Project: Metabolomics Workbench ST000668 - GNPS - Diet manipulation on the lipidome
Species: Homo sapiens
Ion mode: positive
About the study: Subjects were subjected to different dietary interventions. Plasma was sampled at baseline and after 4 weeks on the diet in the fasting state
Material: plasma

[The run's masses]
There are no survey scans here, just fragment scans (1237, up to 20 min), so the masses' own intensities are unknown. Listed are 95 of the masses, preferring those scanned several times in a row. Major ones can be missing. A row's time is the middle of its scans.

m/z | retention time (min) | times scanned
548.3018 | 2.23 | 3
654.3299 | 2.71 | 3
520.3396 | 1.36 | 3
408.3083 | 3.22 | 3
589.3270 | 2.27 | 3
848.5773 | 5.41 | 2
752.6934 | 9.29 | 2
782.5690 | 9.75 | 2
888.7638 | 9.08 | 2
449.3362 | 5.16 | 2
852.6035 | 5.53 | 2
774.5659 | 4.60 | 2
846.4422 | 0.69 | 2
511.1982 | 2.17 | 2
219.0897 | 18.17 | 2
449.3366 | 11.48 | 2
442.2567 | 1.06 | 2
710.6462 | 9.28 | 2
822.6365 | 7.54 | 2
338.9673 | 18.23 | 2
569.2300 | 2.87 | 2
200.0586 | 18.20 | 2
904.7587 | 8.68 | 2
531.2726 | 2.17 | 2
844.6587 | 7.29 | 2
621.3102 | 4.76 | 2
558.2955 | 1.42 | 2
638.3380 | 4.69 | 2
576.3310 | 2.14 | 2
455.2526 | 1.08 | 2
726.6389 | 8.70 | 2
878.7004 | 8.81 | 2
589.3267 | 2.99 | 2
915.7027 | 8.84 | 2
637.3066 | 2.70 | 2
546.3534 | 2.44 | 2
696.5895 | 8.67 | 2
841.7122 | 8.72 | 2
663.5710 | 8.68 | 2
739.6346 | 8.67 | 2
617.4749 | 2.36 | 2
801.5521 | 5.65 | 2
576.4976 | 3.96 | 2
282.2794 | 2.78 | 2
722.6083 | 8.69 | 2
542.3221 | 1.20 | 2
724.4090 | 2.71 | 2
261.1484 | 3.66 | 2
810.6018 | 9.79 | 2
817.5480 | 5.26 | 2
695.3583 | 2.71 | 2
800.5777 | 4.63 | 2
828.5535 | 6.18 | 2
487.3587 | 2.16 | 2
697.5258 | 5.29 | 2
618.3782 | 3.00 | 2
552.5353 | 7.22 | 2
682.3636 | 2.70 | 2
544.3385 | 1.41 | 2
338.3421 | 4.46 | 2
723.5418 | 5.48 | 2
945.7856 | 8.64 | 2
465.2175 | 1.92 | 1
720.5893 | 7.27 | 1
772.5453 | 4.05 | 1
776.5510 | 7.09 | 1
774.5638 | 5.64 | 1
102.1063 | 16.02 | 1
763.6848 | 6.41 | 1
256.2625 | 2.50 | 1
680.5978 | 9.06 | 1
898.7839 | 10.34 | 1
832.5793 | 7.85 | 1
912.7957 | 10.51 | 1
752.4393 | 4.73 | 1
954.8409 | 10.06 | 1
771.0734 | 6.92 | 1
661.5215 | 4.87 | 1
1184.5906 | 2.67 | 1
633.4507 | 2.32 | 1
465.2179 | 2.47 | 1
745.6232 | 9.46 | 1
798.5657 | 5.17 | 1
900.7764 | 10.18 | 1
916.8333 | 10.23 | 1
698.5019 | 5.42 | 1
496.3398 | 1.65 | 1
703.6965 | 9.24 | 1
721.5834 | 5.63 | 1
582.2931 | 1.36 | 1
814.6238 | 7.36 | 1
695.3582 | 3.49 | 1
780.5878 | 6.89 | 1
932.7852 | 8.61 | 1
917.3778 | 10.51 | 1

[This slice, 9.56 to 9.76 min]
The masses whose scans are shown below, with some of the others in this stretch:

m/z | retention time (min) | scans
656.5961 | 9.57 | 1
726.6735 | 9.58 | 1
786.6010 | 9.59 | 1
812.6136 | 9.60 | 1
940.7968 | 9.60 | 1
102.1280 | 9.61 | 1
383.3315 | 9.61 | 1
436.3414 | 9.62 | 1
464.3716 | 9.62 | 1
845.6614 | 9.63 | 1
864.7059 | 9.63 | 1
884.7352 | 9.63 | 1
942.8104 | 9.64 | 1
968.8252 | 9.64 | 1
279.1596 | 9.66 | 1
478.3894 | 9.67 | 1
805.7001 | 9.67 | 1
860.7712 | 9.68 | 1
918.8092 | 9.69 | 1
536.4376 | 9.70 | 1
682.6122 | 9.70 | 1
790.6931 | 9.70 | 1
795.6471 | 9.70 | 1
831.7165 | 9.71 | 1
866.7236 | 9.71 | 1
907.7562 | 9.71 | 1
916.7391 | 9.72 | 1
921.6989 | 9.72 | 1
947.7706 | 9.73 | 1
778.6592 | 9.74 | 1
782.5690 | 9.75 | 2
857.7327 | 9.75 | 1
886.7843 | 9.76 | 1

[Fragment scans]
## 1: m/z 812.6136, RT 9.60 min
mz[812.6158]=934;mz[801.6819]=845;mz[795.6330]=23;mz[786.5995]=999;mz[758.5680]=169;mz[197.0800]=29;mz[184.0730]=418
Ion formula probably C46H87NO8P+. Estimated probability 0.54.
Fragment ions: m/z 812.6158 precursor | m/z 786.5995 C44H85NO8P+ (loss of C2H2) | m/z 758.5680 C42H81NO8P+ (loss of C4H6) | m/z 184.0730 C5H15NO4P+

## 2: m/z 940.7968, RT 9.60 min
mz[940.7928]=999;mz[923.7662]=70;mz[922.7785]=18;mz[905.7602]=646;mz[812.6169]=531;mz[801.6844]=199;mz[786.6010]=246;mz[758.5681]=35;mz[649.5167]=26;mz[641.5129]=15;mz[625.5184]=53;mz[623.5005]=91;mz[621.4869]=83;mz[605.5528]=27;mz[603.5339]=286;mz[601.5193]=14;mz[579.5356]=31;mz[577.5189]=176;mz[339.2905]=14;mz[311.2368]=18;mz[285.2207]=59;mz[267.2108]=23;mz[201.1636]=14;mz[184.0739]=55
Ion formula probably C59H106NO7+. Estimated probability 0.82.
Fragment ions: m/z 940.7928 precursor | m/z 923.7662 C59H103O7+ (loss of NH3) | m/z 905.7602 C59H101O6+ (loss of H2O + NH3) | m/z 801.6844 C50H91NO6+• | m/z 625.5184 C41H69O4+ | m/z 623.5005 C41H67O4+ | m/z 603.5339 C39H71O4+ | m/z 579.5356 C37H71O4+ | m/z 577.5189 C37H69O4+ | m/z 285.2207 C20H29O+

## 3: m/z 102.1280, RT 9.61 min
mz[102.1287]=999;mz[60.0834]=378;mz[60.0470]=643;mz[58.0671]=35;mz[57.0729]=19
Ion formula probably C6H16N+.

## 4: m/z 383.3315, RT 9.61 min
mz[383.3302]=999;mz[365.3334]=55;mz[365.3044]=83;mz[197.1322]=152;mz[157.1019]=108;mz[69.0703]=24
Ion formula probably C27H43O+. Estimated probability 0.74. Class: Steroids and steroid derivatives.
Fragment ions: m/z 383.3302 precursor | m/z 197.1322 C15H17+ (loss of C12H26O) | m/z 157.1019 C12H13+ | m/z 69.0703 C5H9+
Structure candidates for C27H42O [M+H]+, most likely first: 24% CC(C)CCCC(C)C1CCC2C3=CC=C4CC(O)C=CC4(C)C3CCC21C | 8% CC(C)CCCC(C)C1CC=C2C3=C(CCC21C)C1(C)CCC(O)CC1=CC3 | 7% C=C1CCC2CC12C#CC1(O)CCCC2(C)C(C(C)CCCC(C)C)CCC12 | 6% CC(C)CCCC(C)C1CCC2C3=CC=C4CC(O)CCC4(C)C3=CCC21C | 4% Phycomysterol B, CC(C)C(C)CCC(C)C1CCC2c3ccc4c(c3CCC21C)CCC(O)C4 | 51% something else

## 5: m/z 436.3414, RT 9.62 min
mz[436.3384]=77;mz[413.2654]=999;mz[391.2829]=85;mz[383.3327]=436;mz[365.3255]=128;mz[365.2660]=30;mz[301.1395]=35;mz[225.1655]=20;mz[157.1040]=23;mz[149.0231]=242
Ion formula probably C26H46NO4+. This scan alone may not settle the call. Much of the strong signal is not assigned to this ion.

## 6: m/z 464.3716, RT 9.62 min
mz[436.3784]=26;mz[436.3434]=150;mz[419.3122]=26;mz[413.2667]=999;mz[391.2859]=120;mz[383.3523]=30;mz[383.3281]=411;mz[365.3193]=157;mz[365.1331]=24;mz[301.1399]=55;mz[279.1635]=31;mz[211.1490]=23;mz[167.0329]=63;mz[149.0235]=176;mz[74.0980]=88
Ion formula probably C28H50NO4+. This scan alone may not settle the call.

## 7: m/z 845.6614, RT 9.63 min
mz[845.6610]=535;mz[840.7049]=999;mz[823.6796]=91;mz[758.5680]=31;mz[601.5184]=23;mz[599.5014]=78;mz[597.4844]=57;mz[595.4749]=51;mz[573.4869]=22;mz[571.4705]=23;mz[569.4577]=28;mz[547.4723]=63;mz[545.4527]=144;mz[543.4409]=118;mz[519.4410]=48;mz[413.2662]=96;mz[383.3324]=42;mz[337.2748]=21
Ion formula probably C53H90NaO6+. Much of the strong signal is not assigned to this ion.

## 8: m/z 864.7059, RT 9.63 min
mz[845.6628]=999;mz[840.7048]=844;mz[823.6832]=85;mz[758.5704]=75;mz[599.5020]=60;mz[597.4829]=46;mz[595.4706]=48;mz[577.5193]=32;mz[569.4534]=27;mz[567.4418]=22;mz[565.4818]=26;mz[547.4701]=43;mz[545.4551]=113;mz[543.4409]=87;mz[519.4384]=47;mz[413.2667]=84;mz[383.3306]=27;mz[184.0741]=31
Ion formula probably C55H94NO6+.

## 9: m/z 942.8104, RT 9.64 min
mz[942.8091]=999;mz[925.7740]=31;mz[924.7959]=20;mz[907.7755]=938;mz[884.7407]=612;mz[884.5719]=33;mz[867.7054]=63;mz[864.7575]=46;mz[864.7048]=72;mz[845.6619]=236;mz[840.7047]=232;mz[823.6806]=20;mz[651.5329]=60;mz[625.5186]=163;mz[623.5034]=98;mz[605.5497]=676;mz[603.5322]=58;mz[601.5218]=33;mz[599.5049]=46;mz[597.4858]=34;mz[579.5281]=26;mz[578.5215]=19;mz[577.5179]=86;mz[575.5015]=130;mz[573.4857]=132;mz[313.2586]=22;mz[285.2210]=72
Ion formula probably C59H108NO7+. Estimated probability 0.54.
Fragment ions: m/z 942.8091 precursor | m/z 907.7755 C59H103O6+ (loss of H2O + NH3) | m/z 884.7407 C56H100O7+• | m/z 840.7047 C53H94NO6+ (loss of C6H14O) | m/z 625.5186 C41H69O4+ | m/z 605.5497 C39H73O4+ | m/z 603.5322 C39H71O4+ | m/z 599.5049 C39H67O4+ | m/z 577.5179 C37H69O4+ | m/z 575.5015 C37H67O4+ | m/z 573.4857 C37H65O4+ | m/z 285.2210 C20H29O+

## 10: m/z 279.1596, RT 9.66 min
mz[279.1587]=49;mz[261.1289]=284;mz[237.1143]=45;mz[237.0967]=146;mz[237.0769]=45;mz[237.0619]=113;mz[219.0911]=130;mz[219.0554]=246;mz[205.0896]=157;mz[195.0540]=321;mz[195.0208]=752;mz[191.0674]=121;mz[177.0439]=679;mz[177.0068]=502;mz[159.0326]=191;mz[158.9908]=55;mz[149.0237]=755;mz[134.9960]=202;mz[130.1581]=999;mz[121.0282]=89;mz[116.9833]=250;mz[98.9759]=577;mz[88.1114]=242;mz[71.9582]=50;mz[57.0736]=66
Ion C16H23O4+, likely [M+H]+ of C16H22O4; structure open. Much of the strong signal is not assigned to this ion.

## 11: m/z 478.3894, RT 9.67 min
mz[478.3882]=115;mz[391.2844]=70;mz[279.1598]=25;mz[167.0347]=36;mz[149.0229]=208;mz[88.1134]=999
Ion formula probably C29H52NO4+.

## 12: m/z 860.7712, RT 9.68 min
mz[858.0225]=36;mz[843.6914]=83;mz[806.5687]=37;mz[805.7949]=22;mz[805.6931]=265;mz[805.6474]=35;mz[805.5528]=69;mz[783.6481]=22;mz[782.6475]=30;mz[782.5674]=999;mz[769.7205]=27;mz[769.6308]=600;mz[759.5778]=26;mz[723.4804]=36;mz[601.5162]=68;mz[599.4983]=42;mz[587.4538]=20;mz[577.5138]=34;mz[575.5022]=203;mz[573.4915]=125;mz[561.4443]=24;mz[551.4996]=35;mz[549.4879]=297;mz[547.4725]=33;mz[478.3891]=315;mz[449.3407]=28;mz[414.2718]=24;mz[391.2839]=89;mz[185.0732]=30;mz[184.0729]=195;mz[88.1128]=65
Ion formula probably C54H102NO6+.

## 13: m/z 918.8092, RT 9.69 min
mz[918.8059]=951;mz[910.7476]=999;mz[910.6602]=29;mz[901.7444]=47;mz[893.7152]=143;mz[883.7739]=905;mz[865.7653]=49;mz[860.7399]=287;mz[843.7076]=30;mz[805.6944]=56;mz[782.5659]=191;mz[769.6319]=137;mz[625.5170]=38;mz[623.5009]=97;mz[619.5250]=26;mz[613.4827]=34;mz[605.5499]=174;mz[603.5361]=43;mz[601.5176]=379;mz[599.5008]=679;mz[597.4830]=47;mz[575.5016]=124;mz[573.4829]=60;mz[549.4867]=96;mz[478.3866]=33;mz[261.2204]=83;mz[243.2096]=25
Ion formula probably C57H108NO7+.

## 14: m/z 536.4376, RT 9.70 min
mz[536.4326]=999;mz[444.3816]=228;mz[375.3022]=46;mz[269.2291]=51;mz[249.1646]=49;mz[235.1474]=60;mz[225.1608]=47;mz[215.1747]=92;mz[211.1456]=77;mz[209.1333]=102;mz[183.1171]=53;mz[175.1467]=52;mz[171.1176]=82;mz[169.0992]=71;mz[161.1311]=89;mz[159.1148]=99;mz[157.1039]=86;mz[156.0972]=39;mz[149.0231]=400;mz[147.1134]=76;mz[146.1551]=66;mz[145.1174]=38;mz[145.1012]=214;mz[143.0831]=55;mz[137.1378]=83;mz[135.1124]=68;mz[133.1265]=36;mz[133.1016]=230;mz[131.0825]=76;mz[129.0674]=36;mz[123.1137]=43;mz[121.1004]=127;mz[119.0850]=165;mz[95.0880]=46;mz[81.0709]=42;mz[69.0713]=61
Small ions: 171.1176 C13H15+, 145.1012 C11H13+, 135.1124 C5H15N2O2+, 133.1016 C10H13+, 121.1004 C9H13+, 119.0850 C9H11+, 81.0709 C6H9+. No formula scored well. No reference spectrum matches.

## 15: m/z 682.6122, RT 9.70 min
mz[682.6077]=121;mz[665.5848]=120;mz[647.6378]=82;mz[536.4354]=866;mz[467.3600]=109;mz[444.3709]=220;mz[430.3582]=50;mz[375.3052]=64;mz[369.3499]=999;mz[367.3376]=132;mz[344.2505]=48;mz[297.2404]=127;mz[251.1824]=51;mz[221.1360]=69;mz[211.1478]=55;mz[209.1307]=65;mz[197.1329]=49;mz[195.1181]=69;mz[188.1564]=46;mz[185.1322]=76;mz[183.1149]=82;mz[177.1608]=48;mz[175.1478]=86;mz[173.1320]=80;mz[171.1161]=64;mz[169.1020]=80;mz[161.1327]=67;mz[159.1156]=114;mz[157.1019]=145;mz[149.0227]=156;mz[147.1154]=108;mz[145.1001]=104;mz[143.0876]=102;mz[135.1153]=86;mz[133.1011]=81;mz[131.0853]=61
Likely the lipid CE 18:2;O (C45H76O3, [M+NH4]+). Estimated probability 0.89.
Fragment ions: m/z 682.6077 precursor | m/z 665.5848 C45H77O3+ (loss of NH3) | m/z 375.3052 C28H39+ | m/z 369.3499 C27H45+ | m/z 367.3376 C27H43+ | m/z 297.2404 C18H33O3+ | m/z 211.1478 C16H19+ | m/z 197.1329 C15H17+ | m/z 195.1181 C15H15+ | m/z 185.1322 C14H17+ | m/z 175.1478 C13H19+ | m/z 173.1320 C13H17+ | m/z 171.1161 C13H15+ | m/z 169.1020 C13H13+ | m/z 161.1327 C12H17+ | m/z 157.1019 C12H13+ | m/z 149.0227 C8H5O3+ | m/z 145.1001 C11H13+ | m/z 133.1011 C10H13+ | m/z 131.0853 C10H11+

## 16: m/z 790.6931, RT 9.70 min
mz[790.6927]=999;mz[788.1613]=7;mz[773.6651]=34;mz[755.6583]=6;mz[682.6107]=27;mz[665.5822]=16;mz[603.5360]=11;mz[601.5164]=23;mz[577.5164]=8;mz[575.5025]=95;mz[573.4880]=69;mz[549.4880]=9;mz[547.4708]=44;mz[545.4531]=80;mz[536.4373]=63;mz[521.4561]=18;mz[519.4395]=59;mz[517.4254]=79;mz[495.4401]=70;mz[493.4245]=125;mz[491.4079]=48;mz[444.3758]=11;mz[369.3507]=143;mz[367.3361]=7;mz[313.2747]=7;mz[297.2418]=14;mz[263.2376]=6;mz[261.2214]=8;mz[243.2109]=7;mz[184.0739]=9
triacylglycerol; TG 46:3; C49H88O6; [M+NH4]+. Sum composition; the individual chains are not resolved.
Fragment ions: m/z 790.6927 precursor | m/z 773.6651 C49H89O6+ (loss of NH3) | m/z 755.6583 C49H87O5+ (loss of H2O + NH3) | m/z 603.5360 C39H71O4+ (loss of C10H21NO2) | m/z 601.5164 C39H69O4+ (loss of C10H23NO2) | m/z 577.5164 C37H69O4+ | m/z 575.5025 C37H67O4+ | m/z 573.4880 C37H65O4+ | m/z 549.4880 C35H65O4+ | m/z 547.4708 C35H63O4+ | m/z 545.4531 C35H61O4+ | m/z 521.4561 C33H61O4+ | m/z 519.4395 C33H59O4+ | m/z 517.4254 C33H57O4+ | m/z 495.4401 C31H59O4+ | m/z 493.4245 C31H57O4+ | m/z 491.4079 C31H55O4+ | m/z 369.3507 C27H45+ | m/z 367.3361 C27H43+ | m/z 313.2747 C19H37O3+ | m/z 297.2418 C18H33O3+ | m/z 261.2214 C18H29O+ | m/z 243.2109 C18H27+

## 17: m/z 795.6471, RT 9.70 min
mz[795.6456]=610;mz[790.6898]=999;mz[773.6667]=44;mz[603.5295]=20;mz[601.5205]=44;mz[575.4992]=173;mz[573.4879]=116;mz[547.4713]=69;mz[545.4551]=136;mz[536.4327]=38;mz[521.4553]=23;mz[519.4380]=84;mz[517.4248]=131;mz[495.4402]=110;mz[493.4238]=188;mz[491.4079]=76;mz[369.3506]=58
Elutes with scan 16, and together they fit one molecule, C49H88O6, as [M+NH4]+ there and [M+Na]+ here. That would make the ion C49H88NaO6+.

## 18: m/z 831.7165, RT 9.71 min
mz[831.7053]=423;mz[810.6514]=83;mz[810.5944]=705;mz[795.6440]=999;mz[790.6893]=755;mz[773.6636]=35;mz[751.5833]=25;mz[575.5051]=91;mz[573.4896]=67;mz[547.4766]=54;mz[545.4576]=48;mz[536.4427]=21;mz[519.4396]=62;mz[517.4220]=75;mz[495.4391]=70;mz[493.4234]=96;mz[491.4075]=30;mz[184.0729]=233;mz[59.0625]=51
Ion formula probably C51H95N2O6+. This ion alone may not settle the call. Much of the strong signal is not assigned to this ion.

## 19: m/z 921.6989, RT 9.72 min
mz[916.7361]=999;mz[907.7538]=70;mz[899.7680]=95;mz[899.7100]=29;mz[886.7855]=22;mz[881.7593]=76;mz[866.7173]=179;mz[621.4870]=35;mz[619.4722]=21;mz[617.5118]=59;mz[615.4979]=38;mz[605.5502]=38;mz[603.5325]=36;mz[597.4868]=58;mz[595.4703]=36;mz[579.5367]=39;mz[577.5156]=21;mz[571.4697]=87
Ion formula C59H94NaO6+; adduct and structure open. This ion alone may not settle the call.

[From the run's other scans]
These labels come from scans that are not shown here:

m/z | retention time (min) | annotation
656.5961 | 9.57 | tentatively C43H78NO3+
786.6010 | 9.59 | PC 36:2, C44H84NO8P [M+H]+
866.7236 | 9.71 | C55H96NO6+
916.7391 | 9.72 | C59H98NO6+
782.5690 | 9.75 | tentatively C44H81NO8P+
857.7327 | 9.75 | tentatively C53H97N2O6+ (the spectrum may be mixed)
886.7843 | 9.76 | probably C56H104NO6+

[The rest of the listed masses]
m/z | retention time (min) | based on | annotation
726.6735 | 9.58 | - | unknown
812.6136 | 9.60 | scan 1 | tentatively C46H87NO8P+
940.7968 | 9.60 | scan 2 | tentatively C59H106NO7+
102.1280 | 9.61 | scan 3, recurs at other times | tentatively C6H16N+ (perhaps background, or a peak's tail)
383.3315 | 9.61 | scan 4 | tentatively C27H43O+
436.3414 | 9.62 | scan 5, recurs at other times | tentatively C26H46NO4+ (the spectrum may be mixed) (perhaps background, or a peak's tail)
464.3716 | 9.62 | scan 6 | tentatively C28H50NO4+
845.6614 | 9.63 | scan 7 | tentatively C53H90NaO6+ (the spectrum may be mixed)
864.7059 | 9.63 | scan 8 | tentatively C55H94NO6+
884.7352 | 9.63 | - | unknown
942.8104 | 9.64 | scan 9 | tentatively C59H108NO7+
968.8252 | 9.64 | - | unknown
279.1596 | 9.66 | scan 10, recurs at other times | probably C16H22O4 [M+H]+ (the spectrum may be mixed) (perhaps background, or a peak's tail)
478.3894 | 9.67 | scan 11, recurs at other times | tentatively C29H52NO4+ (perhaps background, or a peak's tail)
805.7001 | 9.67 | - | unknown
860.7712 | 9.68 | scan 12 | tentatively C54H102NO6+
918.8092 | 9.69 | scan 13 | tentatively C57H108NO7+
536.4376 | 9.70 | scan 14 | unknown
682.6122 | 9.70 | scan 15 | likely CE 18:2;O, C45H76O3 [M+NH4]+
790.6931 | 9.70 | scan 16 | TG 46:3, C49H88O6 [M+NH4]+
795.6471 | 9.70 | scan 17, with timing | probably [M+Na]+ of the molecule that gives 790.6931 (TG 46:3)
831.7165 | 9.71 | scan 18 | tentatively C51H95N2O6+ (the spectrum may be mixed)
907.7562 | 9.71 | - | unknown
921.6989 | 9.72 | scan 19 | probably C59H94NaO6+
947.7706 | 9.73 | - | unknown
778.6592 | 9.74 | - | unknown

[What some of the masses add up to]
- At 9.70 min, 2 masses probably come from one molecule, TG 46:3 (C49H88O6): 790.6931 [M+NH4]+ and 795.6471 [M+Na]+.